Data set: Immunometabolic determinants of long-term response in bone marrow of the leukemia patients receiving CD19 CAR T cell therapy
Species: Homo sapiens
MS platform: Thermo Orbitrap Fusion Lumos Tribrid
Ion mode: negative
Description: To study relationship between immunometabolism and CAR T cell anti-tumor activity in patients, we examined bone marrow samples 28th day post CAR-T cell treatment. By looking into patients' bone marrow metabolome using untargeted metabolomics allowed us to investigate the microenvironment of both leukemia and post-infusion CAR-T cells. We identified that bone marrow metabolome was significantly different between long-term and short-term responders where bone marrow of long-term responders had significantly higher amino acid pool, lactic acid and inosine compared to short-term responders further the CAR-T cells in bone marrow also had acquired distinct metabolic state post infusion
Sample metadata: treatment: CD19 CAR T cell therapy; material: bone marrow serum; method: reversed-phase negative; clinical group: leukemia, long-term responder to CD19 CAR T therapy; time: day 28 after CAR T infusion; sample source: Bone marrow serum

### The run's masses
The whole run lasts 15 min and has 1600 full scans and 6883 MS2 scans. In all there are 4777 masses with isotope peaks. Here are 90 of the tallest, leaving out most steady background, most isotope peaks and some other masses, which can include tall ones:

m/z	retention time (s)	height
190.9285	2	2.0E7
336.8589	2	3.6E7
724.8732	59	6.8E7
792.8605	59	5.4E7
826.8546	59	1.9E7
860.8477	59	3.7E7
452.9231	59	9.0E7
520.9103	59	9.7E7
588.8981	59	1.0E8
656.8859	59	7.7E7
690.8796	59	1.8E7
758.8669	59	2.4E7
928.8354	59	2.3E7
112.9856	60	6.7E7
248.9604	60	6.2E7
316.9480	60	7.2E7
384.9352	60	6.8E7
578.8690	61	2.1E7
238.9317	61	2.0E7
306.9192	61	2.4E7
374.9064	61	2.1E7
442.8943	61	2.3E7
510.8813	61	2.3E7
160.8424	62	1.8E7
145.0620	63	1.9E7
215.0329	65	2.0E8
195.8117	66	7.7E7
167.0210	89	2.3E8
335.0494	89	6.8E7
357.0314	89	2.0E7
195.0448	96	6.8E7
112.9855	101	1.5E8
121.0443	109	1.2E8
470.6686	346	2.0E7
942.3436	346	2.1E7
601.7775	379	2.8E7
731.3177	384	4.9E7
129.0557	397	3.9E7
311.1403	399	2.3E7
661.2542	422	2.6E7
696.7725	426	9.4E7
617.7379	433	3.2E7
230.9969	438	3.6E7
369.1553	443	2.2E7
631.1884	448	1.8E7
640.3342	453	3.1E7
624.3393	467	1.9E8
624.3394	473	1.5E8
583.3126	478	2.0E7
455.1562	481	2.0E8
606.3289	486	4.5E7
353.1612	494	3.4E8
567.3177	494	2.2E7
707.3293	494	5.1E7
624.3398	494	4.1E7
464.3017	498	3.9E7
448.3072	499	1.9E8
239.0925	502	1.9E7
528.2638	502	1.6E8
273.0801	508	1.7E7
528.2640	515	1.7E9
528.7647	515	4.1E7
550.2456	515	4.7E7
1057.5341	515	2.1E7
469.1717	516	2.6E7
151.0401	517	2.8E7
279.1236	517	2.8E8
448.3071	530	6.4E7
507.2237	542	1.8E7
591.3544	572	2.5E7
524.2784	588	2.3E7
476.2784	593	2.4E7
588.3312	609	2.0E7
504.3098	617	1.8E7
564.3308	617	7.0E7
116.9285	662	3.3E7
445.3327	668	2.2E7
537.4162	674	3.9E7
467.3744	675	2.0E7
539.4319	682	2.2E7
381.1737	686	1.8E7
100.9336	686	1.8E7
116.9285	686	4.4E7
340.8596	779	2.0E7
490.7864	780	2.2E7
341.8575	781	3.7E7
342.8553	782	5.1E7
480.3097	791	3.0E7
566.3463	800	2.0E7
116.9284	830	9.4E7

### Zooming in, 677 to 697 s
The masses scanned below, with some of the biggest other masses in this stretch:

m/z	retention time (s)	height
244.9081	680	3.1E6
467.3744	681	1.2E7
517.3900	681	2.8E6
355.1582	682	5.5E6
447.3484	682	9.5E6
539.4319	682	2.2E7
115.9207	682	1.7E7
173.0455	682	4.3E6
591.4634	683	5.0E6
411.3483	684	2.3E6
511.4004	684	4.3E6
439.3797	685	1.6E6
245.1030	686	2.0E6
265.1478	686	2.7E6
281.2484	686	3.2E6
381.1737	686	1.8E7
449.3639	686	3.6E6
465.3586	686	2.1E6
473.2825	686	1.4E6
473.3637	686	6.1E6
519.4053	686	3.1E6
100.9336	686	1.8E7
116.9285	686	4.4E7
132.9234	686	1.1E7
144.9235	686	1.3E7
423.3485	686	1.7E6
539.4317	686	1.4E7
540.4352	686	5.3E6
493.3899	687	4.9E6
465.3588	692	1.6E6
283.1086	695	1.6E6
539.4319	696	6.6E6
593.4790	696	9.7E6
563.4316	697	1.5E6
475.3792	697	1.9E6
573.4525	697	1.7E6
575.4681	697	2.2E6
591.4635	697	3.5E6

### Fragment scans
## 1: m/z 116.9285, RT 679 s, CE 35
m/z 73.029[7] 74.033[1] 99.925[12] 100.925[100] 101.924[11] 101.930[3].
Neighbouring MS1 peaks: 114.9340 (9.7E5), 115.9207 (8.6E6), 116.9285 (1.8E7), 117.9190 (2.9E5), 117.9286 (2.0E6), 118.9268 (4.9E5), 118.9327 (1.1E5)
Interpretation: Reads as inorganic or metal-containing ion.

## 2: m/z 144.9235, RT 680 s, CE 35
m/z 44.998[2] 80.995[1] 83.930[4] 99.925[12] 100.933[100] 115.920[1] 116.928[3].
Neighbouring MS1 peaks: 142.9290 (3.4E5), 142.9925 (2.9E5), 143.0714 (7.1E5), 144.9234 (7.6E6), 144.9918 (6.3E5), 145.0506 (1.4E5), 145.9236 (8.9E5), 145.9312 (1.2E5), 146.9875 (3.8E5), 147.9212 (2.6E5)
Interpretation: Reads as inorganic or metal-containing ion.

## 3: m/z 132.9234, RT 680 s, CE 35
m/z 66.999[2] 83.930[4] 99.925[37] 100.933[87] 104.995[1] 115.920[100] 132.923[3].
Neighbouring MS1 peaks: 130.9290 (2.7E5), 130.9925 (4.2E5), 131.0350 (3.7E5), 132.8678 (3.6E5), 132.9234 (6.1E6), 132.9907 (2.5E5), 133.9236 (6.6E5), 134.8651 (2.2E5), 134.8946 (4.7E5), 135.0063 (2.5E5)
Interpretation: Reads as inorganic or metal-containing ion.

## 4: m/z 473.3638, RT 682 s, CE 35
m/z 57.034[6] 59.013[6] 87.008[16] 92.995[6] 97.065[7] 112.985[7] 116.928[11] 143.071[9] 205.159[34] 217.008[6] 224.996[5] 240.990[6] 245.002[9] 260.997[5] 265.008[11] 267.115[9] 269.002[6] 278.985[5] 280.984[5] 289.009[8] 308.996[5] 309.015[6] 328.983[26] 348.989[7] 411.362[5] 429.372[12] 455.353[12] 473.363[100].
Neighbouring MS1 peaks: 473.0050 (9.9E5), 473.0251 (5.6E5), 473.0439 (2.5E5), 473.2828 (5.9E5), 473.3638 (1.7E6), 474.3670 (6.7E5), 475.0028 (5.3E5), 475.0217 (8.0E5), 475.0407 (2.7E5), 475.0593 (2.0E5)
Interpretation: Ion formula probably C30H49O4-. The spectrum may be mixed.

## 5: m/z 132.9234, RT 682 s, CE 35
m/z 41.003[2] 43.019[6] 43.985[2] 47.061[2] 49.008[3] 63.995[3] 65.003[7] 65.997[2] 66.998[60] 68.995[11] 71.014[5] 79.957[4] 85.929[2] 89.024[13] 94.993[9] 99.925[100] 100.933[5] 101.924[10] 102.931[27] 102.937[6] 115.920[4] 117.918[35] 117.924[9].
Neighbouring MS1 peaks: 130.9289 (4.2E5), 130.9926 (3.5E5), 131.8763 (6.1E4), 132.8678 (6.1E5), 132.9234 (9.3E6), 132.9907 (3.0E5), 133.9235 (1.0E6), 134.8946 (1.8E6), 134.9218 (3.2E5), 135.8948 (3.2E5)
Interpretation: Reads as inorganic or metal-containing ion.

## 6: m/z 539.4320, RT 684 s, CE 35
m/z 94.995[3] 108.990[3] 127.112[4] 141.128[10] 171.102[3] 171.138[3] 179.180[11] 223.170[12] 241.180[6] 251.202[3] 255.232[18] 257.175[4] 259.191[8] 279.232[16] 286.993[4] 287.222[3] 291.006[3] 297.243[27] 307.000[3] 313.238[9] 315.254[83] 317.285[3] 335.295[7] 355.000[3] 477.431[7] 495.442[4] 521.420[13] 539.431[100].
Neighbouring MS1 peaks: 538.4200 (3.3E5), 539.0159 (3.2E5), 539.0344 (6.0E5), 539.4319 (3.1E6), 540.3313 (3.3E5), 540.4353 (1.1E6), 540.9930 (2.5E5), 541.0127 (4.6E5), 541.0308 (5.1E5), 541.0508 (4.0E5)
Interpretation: C32H59O6-; most likely C32H60O6 as [M-H]-. No structure assigned.

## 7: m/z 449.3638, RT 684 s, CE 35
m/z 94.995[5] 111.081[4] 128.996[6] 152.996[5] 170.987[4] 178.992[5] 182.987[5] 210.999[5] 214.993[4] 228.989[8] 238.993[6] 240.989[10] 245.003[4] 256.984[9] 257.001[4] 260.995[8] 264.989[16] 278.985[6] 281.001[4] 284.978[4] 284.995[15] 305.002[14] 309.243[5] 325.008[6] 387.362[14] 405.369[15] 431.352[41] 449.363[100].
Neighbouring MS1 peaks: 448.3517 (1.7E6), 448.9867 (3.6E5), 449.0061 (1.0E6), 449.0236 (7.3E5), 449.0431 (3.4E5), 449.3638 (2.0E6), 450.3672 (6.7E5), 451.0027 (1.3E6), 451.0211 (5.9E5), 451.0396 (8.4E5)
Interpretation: The ion is C28H49O4-. The spectrum may be mixed.

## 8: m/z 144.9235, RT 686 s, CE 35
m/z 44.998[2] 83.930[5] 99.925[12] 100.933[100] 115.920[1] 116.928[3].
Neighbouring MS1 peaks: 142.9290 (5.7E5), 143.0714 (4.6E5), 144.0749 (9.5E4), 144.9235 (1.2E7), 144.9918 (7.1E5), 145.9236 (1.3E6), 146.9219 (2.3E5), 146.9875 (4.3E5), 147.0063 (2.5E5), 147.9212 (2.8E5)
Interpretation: Reads as inorganic or metal-containing ion.

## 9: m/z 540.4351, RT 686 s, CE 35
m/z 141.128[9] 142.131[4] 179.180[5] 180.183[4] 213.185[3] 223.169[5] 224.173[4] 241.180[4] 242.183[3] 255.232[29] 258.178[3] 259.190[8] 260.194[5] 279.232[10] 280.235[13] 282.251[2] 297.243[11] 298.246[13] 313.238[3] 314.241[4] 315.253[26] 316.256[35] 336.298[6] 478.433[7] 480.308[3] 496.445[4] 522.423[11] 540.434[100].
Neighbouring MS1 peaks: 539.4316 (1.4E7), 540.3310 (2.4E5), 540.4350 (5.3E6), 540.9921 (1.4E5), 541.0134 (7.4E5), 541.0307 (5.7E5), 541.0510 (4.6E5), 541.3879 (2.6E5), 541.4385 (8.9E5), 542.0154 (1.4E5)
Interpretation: The ion is C32H59O6-. The selected precursor is its M+1 isotope peak.

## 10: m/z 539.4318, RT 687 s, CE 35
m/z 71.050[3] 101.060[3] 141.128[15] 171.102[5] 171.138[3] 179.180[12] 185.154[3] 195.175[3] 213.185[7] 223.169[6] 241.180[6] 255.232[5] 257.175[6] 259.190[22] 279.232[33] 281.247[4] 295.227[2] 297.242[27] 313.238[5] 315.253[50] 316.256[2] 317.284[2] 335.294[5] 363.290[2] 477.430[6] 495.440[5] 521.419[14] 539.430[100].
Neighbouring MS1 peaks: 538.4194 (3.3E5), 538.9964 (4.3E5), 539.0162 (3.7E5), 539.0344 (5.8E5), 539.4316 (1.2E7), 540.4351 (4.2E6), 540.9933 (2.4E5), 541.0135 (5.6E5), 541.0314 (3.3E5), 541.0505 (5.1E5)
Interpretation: C32H59O6-; most likely C32H60O6 as [M-H]-. No structure assigned.
Assigned peaks:
- m/z 539.430 precursor
- m/z 521.419 C32H57O5- (loss of H2O)
- m/z 495.440 C31H59O4- (loss of CO2)
- m/z 477.430 C31H57O3- (loss of CH2O3)
- m/z 363.290 C23H39O3- (loss of C9H20O3)
- m/z 335.294 C22H39O2-
- m/z 317.284 C22H37O-
- m/z 315.253 C18H35O4-
- m/z 313.238 C18H33O4-
- m/z 297.242 C18H33O3-
- m/z 281.247 C18H33O2-
- m/z 279.232 C18H31O2-
- m/z 259.190 C14H27O4-
- m/z 257.175 C14H25O4-
- m/z 255.232 C16H31O2-
- m/z 241.180 C14H25O3-
- m/z 223.169 C14H23O2-
- m/z 213.185 C13H25O2-
- m/z 195.175 C13H23O-
- m/z 185.154 C11H21O2-
- m/z 179.180 C13H23-
- m/z 171.138 C10H19O2-
- m/z 171.102 C9H15O3-
- m/z 141.128 C9H17O-
- m/z 101.060 C5H9O2-
- m/z 71.050 C4H7O-

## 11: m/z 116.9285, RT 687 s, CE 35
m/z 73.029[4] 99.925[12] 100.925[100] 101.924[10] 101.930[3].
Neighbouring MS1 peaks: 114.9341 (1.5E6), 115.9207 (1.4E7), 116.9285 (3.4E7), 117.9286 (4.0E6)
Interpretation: Reads as inorganic or metal-containing ion.

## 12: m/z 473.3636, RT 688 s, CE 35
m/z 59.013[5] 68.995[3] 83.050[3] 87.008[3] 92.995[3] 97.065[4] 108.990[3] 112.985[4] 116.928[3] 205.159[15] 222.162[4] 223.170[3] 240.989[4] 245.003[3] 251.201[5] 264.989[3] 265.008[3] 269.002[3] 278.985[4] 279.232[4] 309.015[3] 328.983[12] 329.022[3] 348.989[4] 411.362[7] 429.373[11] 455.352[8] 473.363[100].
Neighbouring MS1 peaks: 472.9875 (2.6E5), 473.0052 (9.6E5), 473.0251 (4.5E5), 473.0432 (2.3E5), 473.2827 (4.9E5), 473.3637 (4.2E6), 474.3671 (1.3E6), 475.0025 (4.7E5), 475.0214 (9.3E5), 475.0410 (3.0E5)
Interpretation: Ion formula probably C30H49O4-.

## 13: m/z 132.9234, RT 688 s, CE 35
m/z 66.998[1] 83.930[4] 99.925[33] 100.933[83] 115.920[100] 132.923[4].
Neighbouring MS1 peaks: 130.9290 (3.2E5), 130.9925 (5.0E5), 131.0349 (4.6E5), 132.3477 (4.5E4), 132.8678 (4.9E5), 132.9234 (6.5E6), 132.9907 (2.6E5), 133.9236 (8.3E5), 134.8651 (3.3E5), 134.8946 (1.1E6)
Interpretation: Reads as inorganic or metal-containing ion.

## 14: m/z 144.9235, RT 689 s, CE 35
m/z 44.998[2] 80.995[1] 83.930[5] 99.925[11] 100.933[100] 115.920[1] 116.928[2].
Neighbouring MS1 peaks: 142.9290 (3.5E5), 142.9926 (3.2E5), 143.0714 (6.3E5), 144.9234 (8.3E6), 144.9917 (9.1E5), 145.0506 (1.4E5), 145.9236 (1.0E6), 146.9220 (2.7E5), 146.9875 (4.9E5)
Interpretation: Reads as inorganic or metal-containing ion.

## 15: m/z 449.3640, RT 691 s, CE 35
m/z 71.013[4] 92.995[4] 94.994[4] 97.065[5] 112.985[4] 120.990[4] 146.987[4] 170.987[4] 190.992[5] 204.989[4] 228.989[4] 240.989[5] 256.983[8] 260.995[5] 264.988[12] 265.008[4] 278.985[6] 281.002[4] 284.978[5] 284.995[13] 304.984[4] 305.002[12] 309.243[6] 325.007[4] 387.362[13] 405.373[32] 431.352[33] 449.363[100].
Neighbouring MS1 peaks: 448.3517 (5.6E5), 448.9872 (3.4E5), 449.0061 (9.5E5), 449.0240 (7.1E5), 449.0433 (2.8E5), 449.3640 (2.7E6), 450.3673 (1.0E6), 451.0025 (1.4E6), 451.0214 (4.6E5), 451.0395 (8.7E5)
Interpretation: The ion is C28H49O4-.

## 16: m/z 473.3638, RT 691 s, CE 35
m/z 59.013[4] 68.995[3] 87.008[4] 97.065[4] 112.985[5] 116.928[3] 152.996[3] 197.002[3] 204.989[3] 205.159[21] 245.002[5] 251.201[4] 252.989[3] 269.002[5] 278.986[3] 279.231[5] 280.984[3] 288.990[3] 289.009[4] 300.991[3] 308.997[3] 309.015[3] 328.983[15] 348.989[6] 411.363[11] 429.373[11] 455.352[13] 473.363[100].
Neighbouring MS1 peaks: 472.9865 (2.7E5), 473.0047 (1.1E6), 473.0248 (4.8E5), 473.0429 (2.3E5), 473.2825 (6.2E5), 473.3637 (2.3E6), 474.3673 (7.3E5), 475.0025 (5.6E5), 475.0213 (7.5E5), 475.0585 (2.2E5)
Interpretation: Ion formula probably C30H49O4-. The spectrum may be mixed.

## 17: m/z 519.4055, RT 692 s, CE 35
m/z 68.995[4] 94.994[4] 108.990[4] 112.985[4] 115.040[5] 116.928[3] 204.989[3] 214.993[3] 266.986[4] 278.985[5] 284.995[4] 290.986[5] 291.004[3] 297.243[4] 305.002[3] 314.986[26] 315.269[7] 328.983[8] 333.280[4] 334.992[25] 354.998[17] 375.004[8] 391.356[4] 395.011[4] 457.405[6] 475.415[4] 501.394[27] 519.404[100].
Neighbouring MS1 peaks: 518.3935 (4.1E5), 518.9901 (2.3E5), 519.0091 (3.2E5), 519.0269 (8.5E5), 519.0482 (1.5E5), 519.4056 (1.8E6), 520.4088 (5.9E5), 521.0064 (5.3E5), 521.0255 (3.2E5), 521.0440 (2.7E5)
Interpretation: Ion formula probably C32H55O5-. The spectrum may be mixed.

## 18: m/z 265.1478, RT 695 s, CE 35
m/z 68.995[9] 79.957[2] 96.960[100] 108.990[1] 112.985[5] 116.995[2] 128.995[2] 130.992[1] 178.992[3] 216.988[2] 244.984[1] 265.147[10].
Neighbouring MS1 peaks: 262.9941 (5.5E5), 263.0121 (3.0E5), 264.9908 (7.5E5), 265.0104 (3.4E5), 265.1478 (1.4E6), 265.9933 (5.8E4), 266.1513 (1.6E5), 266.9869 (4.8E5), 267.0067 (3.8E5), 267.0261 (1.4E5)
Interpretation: [M-H]- of C12H26O4S; probably Dodecyl sulfate, CCCCCCCCCCCCOS(=O)(=O)O or a near isomer. This scan alone may not settle the call.
Assigned peaks:
- m/z 265.147 precursor
- m/z 96.960 HO4S- (loss of C12H24)

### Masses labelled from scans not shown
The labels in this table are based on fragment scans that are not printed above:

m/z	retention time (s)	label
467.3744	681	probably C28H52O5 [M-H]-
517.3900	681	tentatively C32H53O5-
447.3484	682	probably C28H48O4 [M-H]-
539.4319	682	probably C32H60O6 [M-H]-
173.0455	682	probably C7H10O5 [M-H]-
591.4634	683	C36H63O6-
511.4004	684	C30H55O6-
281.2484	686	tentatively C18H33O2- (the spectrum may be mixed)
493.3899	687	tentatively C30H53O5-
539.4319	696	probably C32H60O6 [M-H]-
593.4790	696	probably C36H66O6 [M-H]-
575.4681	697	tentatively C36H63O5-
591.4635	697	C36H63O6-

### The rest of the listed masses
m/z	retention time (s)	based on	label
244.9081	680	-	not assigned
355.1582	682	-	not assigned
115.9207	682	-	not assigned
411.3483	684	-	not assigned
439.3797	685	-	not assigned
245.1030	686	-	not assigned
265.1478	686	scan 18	likely Dodecyl sulfate or an isomer, C12H26O4S [M-H]-, usually a lab contaminant
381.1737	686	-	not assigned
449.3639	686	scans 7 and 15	probably C28H49O4- (the spectrum may be mixed)
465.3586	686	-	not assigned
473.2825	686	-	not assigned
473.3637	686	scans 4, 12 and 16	tentatively C30H49O4- (the spectrum may be mixed)
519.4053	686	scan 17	tentatively C32H55O5- (the spectrum may be mixed)
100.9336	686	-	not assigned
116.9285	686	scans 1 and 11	probably an inorganic or metal-containing ion
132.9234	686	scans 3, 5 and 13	probably an inorganic or metal-containing ion
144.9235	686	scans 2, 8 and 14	probably an inorganic or metal-containing ion
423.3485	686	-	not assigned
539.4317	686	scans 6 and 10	probably C32H60O6 [M-H]-
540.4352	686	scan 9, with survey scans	probably an isotope peak of 539.4317
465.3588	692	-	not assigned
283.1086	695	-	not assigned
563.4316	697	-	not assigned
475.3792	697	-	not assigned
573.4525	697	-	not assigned